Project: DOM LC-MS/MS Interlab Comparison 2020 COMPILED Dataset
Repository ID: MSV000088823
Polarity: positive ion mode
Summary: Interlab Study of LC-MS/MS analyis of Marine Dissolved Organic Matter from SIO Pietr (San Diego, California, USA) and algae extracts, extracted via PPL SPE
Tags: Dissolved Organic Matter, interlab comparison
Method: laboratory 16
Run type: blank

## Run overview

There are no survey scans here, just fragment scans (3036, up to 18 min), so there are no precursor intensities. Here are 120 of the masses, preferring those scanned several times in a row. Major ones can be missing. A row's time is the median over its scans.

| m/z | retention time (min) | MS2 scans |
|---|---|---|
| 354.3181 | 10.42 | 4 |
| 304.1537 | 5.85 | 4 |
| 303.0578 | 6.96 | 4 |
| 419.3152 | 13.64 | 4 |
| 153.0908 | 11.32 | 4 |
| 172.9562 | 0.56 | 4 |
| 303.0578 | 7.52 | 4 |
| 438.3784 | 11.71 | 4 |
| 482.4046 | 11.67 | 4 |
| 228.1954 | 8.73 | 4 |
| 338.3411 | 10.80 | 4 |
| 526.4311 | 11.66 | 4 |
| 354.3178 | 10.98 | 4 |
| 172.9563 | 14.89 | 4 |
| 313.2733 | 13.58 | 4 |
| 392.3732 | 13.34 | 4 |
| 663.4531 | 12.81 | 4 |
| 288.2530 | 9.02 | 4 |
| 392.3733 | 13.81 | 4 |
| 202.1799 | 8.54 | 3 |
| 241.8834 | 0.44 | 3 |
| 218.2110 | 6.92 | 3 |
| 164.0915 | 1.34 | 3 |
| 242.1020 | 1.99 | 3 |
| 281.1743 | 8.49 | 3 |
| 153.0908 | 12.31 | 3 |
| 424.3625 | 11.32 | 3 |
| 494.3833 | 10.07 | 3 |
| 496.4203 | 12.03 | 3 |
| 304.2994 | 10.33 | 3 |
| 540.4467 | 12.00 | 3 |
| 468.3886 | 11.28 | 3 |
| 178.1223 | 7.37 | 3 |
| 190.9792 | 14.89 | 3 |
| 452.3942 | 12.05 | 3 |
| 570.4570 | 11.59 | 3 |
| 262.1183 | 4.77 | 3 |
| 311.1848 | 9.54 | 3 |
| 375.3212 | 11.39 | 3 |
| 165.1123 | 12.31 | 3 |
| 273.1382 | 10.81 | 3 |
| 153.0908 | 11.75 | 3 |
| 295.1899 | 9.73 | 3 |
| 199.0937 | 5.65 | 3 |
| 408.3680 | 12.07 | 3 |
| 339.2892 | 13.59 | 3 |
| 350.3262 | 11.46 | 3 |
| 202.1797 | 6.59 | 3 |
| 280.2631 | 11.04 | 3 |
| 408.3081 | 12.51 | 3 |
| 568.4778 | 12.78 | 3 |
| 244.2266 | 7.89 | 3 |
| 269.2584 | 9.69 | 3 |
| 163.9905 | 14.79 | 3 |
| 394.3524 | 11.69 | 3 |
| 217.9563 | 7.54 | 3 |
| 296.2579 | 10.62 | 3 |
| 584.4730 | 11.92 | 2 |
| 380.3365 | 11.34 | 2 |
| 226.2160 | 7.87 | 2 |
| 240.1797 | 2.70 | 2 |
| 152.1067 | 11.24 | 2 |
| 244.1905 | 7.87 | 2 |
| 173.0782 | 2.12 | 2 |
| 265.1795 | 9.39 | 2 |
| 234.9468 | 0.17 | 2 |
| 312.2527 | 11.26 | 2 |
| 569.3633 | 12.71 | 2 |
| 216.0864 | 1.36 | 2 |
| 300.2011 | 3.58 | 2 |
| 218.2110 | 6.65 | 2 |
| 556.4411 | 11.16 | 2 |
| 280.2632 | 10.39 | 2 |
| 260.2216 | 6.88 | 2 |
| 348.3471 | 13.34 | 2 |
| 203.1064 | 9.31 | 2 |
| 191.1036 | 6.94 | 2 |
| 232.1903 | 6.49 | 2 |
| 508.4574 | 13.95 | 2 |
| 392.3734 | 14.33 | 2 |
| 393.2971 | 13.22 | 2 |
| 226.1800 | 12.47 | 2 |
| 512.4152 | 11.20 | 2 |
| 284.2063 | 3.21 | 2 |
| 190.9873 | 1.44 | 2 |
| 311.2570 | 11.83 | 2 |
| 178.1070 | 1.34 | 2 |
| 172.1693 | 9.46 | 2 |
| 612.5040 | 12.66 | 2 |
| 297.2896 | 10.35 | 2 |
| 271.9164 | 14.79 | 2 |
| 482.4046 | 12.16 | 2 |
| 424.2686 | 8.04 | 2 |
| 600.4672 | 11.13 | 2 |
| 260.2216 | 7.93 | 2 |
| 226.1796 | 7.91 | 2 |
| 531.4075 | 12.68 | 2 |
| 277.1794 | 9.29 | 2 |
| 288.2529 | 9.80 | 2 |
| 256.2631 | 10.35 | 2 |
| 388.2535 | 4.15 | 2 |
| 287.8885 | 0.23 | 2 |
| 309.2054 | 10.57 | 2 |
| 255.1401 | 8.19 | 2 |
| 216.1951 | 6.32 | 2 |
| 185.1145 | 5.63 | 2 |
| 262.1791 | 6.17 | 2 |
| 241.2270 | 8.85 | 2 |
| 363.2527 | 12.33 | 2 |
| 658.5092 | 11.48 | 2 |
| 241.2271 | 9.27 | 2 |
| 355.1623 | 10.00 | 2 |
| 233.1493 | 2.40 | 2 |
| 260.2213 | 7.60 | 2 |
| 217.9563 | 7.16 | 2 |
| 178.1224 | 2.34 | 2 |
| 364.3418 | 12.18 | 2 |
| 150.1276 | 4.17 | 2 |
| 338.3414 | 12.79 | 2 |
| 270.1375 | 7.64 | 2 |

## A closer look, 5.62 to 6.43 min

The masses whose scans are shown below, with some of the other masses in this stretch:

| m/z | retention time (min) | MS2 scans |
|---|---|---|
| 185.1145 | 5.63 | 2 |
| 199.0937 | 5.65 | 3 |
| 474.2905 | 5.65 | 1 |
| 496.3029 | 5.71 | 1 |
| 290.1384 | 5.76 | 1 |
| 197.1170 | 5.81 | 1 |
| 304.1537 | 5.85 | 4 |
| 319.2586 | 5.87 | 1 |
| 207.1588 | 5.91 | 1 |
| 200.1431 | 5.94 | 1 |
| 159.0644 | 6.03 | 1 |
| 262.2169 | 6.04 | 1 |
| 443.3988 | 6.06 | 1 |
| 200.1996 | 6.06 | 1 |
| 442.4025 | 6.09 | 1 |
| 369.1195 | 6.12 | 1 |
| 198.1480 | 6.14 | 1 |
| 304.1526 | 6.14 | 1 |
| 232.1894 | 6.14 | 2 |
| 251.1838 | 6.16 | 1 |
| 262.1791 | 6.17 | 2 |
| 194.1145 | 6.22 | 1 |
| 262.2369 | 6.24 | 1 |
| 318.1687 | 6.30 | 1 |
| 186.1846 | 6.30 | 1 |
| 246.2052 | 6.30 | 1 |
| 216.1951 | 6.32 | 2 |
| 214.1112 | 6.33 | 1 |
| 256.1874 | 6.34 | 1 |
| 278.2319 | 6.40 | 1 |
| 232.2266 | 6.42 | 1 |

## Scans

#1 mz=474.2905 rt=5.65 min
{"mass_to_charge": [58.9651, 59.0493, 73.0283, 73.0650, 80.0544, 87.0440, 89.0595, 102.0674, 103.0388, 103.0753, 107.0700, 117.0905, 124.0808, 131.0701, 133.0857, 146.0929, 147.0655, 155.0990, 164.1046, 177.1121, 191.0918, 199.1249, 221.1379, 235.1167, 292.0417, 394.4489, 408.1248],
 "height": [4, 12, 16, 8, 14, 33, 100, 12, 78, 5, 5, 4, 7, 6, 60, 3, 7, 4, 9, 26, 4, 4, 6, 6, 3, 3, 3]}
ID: Likely formula C20H40O11 ([M+NH4]+, ion C20H44NO11+).
Peaks:
  59.0493 C3H7O+
  73.0283 C3H5O2+
  73.0650 C4H9O+
  87.0440 C4H7O2+
  89.0595 C4H9O2+
  103.0388 C4H7O3+
  103.0753 C5H11O2+
  107.0700 C4H11O3+
  117.0905 C6H13O2+
  131.0701 C6H11O3+
  133.0857 C6H13O3+
  147.0655 C6H11O4+
  177.1121 C8H17O4+
  191.0918 C8H15O5+
  221.1379 C10H21O5+
  235.1167 C10H19O6+

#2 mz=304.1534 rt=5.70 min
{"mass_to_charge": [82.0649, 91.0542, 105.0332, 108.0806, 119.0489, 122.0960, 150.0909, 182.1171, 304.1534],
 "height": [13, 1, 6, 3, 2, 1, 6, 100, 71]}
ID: Level 2: Cocaine | C17H21NO4 | [M+H]+ | COC(=O)C1C(OC(=O)c2ccccc2)CC2CCC1N2C.
Peaks:
  82.0649 C5H8N+
  91.0542 C7H7+
  105.0332 C7H5O+ benzoyl
  108.0806 C7H10N+
  119.0489 C8H7O+
  122.0960 C8H12N+
  150.0909 C9H12NO+
  182.1171 C10H16NO2+ (piece *C1CC2CCC(C1C(=O)OC)N2C)
  304.1534 precursor

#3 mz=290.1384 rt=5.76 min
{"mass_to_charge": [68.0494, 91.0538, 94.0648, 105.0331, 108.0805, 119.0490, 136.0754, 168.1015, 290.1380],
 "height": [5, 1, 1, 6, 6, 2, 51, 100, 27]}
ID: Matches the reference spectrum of Norcocaine. Formula C16H19NO4, ion [M+H]+, structure COC(=O)C1C2CCC(CC1OC(=O)c1ccccc1)N2. Stereochemistry is not determined.
Peaks:
  68.0494 C4H6N+
  91.0538 C7H7+
  94.0648 C6H8N+
  105.0331 C7H5O+ benzoyl
  108.0805 C7H10N+
  119.0490 C8H7O+
  136.0754 C8H10NO+
  168.1015 C9H14NO2+ (piece *C1CC2CCC(N2)C1C(=O)OC)
  290.1380 precursor

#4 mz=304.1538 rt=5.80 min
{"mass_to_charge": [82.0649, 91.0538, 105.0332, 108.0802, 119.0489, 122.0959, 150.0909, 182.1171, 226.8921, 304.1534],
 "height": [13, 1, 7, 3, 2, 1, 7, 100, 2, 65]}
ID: [M+H]+, C17H21NO4, CN1C2CCC1C(C(=O)OC)C(OC(=O)c1ccccc1)C2, Cocaine [level 2] Stereochemistry is not determined.
Peaks:
  82.0649 C5H8N+
  91.0538 C7H7+
  105.0332 C7H5O+ benzoyl
  108.0802 C7H10N+
  119.0489 C8H7O+
  122.0959 C8H12N+
  150.0909 C9H12NO+
  182.1171 C10H16NO2+ (piece *C1CC2CCC(C1C(=O)OC)N2C)
  304.1534 precursor

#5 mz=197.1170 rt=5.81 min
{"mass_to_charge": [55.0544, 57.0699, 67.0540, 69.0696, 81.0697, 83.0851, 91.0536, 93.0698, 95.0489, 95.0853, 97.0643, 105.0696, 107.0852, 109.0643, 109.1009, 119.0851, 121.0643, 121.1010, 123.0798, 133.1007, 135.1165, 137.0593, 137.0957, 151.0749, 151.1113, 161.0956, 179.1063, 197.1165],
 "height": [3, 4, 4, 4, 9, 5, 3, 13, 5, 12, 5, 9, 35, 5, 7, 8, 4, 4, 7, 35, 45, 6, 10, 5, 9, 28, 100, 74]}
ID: Neutral formula C11H16O3 ([M+H]+); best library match Loliolide, SMILES CC1(C)CC(O)CC2(C)OC(=O)C=C12. No standard was run, so an isomer is possible.
Peaks:
  81.0697 C6H9+
  91.0536 C7H7+
  93.0698 C7H9+
  95.0489 C6H7O+
  95.0853 C7H11+
  105.0696 C8H9+ (loss of C3H8O3)
  107.0852 C8H11+ (loss of C3H6O3)
  109.0643 C7H9O+ (loss of C4H8O2)
  109.1009 C8H13+ (loss of C3H4O3)
  119.0851 C9H11+ (loss of C2H6O3)
  121.0643 C8H9O+ (loss of C3H8O2)
  123.0798 C8H11O+ (loss of C3H6O2)
  133.1007 C10H13+ (loss of CH2O2 + H2O)
  135.1165 C10H15+ (loss of CH2O3)
  137.0593 C8H9O2+ (loss of C3H8O)
  137.0957 C9H13O+ (loss of C2H4O2)
  151.0749 C9H11O2+ (loss of C2H6O)
  151.1113 C10H15O+ (loss of CH2O2)
  161.0956 C11H13O+ (loss of 2 H2O)
  179.1063 C11H15O2+ (loss of H2O)
  197.1165 precursor

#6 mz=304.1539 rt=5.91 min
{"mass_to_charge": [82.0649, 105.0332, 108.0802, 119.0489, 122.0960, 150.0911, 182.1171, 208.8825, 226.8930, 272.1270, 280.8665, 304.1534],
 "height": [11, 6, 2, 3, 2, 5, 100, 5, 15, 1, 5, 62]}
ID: Cocaine, C17H21NO4, [M+H]+, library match (level 2). SMILES COC(=O)C1C(OC(=O)c2ccccc2)CC2CCC1N2C.
Peaks:
  82.0649 C5H8N+
  105.0332 C7H5O+ benzoyl
  108.0802 C7H10N+
  119.0489 C8H7O+
  122.0960 C8H12N+
  150.0911 C9H12NO+
  182.1171 C10H16NO2+ (piece *C1CC2CCC(C1C(=O)OC)N2C)
  272.1270 C16H18NO3+ (loss of CH4O)
  304.1534 precursor

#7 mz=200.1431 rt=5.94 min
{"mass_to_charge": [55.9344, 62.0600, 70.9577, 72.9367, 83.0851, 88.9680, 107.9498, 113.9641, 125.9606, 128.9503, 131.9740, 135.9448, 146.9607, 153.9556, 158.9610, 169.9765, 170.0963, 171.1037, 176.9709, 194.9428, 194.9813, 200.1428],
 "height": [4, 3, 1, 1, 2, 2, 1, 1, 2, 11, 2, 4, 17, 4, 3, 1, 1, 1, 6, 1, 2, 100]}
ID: Reads as inorganic or metal-containing ion.

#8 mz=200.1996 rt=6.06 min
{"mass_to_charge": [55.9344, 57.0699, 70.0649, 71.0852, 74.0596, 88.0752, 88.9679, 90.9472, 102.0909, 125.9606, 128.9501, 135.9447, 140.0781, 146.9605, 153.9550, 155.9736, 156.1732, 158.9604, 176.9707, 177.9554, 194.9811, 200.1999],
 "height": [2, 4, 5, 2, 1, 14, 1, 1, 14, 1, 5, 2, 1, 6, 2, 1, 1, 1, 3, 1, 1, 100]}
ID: Likely formula C12H25NO ([M+H]+, ion C12H26NO+).
Structure candidates for C12H25NO [M+H]+, most likely first:
  Dodecanamide, CCCCCCCCCCCC(N)=O (0.46)
  N,N-Dimethyldecanamide, CCCCCCCCCC(=O)N(C)C (0.03)
  something else (0.51)
Peaks:
  57.0699 C4H9+
  70.0649 C4H8N+
  71.0852 C5H11+
  74.0596 C3H8NO+
  88.0752 C4H10NO+
  102.0909 C5H12NO+ (loss of C7H14)
  200.1999 precursor

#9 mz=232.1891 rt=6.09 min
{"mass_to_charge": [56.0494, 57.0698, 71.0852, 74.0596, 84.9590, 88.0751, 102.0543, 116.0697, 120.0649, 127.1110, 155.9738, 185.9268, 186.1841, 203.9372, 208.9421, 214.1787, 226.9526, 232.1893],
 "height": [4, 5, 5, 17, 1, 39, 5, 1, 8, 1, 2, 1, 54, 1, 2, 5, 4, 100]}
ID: Losses from the precursor: H2O to 214.1787, CH2O2 to 186.1841.

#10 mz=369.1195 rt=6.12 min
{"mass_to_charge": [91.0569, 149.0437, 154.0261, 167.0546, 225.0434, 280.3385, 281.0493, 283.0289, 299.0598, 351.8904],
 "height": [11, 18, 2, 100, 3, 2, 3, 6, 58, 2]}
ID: Reads as siloxane background ion.

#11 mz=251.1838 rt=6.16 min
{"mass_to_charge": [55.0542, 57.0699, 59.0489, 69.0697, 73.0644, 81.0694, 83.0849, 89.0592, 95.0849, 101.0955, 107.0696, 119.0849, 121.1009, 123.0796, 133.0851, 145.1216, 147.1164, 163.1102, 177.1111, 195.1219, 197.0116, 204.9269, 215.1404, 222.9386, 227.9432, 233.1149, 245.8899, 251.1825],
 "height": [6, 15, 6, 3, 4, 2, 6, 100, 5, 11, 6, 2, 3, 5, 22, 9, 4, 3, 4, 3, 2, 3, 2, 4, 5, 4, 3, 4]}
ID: [M+H]+ of C12H26O5, probably Tetraethyleneglycol monobutyl ether, CCCCOCCOCCOCCOCCO.
Structure candidates for C12H26O5 [M+H]+, most likely first:
  Tetraethyleneglycol monobutyl ether, CCCCOCCOCCOCCOCCO (0.78)
  something else (0.22)
Peaks:
  55.0542 C4H7+
  57.0699 C4H9+ (piece *CCCC)
  59.0489 C3H7O+
  73.0644 C4H9O+ (piece *OCCCC)
  83.0849 C6H11+
  89.0592 C4H9O2+ (piece *CCOCCO)
  95.0849 C7H11+
  101.0955 C6H13O+ (piece *CCOCCCC)
  107.0696 C4H11O3+ (piece *OCCOCCO)
  123.0796 C8H11O+
  133.0851 C6H13O3+ (piece *CCOCCOCCO)
  145.1216 C8H17O2+ (piece *CCOCCOCCCC)
  177.1111 C8H17O4+ (piece *CCOCCOCCOCCO)
  251.1825 precursor

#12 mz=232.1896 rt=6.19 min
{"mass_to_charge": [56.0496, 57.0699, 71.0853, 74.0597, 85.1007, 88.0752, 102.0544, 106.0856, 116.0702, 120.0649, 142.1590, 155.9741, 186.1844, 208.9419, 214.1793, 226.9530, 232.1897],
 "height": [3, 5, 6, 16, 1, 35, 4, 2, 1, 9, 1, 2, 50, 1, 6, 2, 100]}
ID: Likely formula C12H25NO3 ([M+H]+, ion C12H26NO3+). Likely class: Carboxylic acids and derivatives.
Structure candidates for C12H25NO3 [M+H]+, most likely first:
  CCCCCCCCN(CCO)CC(=O)O (in silico) (0.15)
  something else (0.85)
Peaks:
  56.0496 C3H6N+
  57.0699 C4H9+
  71.0853 C5H11+
  74.0597 C3H8NO+
  88.0752 C4H10NO+
  102.0544 C4H8NO2+
  106.0856 C4H12NO2+
  120.0649 C4H10NO3+
  186.1844 C11H24NO+ (loss of CH2O2)
  214.1793 C12H24NO2+ (loss of H2O)
  232.1897 precursor

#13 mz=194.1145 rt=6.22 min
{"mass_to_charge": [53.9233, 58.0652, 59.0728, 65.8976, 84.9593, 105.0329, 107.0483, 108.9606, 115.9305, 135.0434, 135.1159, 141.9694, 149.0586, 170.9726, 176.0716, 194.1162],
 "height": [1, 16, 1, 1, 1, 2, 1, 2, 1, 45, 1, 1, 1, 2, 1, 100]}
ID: Likely formula C11H15NO2 ([M+H]+, ion C11H16NO2+).
Structure candidates for C11H15NO2 [M+H]+, most likely first:
  Butyl 4-aminobenzoate, CCCCOC(=O)c1ccc(N)cc1 (0.26)
  something else (0.74)
Peaks:
  58.0652 C3H8N+
  105.0329 C7H5O+ (loss of C4H11NO)
  135.0434 C8H7O2+ (loss of C3H9N)
  194.1162 precursor

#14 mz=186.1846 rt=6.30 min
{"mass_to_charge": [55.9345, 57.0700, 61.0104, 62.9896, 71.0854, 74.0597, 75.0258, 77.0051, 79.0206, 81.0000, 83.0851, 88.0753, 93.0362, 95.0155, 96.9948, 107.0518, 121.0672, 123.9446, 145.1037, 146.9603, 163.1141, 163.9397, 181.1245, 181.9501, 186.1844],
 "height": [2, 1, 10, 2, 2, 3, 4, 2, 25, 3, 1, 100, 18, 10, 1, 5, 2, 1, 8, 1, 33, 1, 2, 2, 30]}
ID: Composition C11H24NO+; not identified further. Possibly formed in the source.
Peaks:
  88.0753 C4H10NO+ (loss of C7H14)
  186.1844 precursor

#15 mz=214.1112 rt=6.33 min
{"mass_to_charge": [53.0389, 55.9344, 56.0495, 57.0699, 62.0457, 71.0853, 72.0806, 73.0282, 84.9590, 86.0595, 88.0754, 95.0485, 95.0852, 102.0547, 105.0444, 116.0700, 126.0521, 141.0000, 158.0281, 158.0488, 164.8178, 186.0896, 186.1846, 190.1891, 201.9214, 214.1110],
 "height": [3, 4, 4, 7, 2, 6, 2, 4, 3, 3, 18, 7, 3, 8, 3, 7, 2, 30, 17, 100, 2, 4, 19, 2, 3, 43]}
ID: Losses from the precursor: C4H8 to 158.0488.

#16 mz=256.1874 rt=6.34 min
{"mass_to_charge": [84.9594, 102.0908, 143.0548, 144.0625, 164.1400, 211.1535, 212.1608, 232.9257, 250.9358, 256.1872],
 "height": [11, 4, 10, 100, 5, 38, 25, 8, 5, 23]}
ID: Best ion formula, uncertain: C12H27NNaO3+. This ion alone may not settle the call.
Peaks:
  102.0908 C5H12NO+
  144.0625 C4H11NNaO3+
  164.1400 C9H19NNa+ (loss of C3H8O3)
  212.1608 C10H23NNaO2+ (loss of C2H4O)
  256.1872 precursor

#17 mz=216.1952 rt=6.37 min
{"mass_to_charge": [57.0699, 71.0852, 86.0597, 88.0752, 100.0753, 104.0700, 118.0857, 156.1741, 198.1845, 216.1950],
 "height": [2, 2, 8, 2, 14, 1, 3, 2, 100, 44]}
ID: Likely formula C12H25NO2 ([M+H]+, ion C12H26NO2+).
Peaks:
  86.0597 C4H8NO+
  100.0753 C5H10NO+
  198.1845 C12H24NO+ (loss of H2O)
  216.1950 precursor

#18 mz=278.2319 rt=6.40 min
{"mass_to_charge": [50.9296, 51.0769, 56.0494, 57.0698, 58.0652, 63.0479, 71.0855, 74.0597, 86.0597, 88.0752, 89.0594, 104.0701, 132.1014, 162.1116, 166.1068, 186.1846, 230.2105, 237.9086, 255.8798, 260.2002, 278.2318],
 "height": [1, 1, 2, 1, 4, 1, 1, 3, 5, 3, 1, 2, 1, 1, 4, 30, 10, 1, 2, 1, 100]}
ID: Likely formula C14H31NO4 ([M+H]+, ion C14H32NO4+).
Structure candidates for C14H31NO4 [M+H]+, most likely first:
  CCCCCCCC[N+]([O-])(CCO)CCOCCO (in silico) (0.18)
  3-[2,3-dihydroxypropyl(octyl)amino]propane-1,2-diol, CCCCCCCCN(CC(O)CO)CC(O)CO (0.04)
  something else (0.78)
Peaks:
  56.0494 C3H6N+
  57.0698 C4H9+
  58.0652 C3H8N+
  71.0855 C5H11+
  74.0597 C3H8NO+
  86.0597 C4H8NO+
  88.0752 C4H10NO+
  104.0701 C4H10NO2+
  166.1068 C6H16NO4+
  186.1846 C11H24NO+ (loss of C3H8O3)
  230.2105 C13H28NO2+ (loss of CH4O2)
  278.2318 precursor

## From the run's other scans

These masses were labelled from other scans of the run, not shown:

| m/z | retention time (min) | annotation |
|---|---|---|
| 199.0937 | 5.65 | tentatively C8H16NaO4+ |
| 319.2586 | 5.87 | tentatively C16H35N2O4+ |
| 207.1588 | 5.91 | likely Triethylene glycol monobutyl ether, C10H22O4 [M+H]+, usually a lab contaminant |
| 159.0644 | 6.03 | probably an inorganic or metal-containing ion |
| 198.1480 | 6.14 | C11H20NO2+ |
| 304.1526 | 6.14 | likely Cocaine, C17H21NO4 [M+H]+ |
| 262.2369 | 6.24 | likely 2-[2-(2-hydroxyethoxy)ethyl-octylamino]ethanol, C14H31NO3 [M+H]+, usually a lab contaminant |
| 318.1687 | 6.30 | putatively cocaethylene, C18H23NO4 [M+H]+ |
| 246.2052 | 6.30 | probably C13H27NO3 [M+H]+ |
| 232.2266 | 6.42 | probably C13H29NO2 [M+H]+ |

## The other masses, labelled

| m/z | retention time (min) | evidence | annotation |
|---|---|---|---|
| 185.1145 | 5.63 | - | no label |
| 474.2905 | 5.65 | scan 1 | probably C20H40O11 [M+NH4]+ |
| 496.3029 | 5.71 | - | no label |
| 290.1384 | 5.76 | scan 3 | putatively Norcocaine, C16H19NO4 [M+H]+ |
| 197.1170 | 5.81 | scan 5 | putatively Loliolide, C11H16O3 [M+H]+ |
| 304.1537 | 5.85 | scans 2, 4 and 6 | putatively Cocaine, C17H21NO4 [M+H]+ |
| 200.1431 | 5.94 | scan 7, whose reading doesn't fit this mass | no label |
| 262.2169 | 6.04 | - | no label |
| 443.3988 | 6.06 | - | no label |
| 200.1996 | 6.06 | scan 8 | probably C12H25NO [M+H]+ |
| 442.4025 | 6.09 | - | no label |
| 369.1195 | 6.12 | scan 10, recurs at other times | probably a siloxane background ion (perhaps background, or a peak's tail) |
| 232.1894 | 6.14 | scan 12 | probably C12H25NO3 [M+H]+ |
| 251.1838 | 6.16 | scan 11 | likely Tetraethyleneglycol monobutyl ether, C12H26O5 [M+H]+, usually a lab contaminant |
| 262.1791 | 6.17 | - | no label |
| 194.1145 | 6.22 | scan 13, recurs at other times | probably C11H15NO2 [M+H]+ (perhaps background, or a peak's tail) |
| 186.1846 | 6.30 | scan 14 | probably C11H24NO+ |
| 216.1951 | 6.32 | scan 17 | probably C12H25NO2 [M+H]+ |
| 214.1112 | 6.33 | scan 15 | no label |
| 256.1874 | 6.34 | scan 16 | tentatively C12H27NNaO3+ |
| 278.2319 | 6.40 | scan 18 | probably C14H31NO4 [M+H]+ |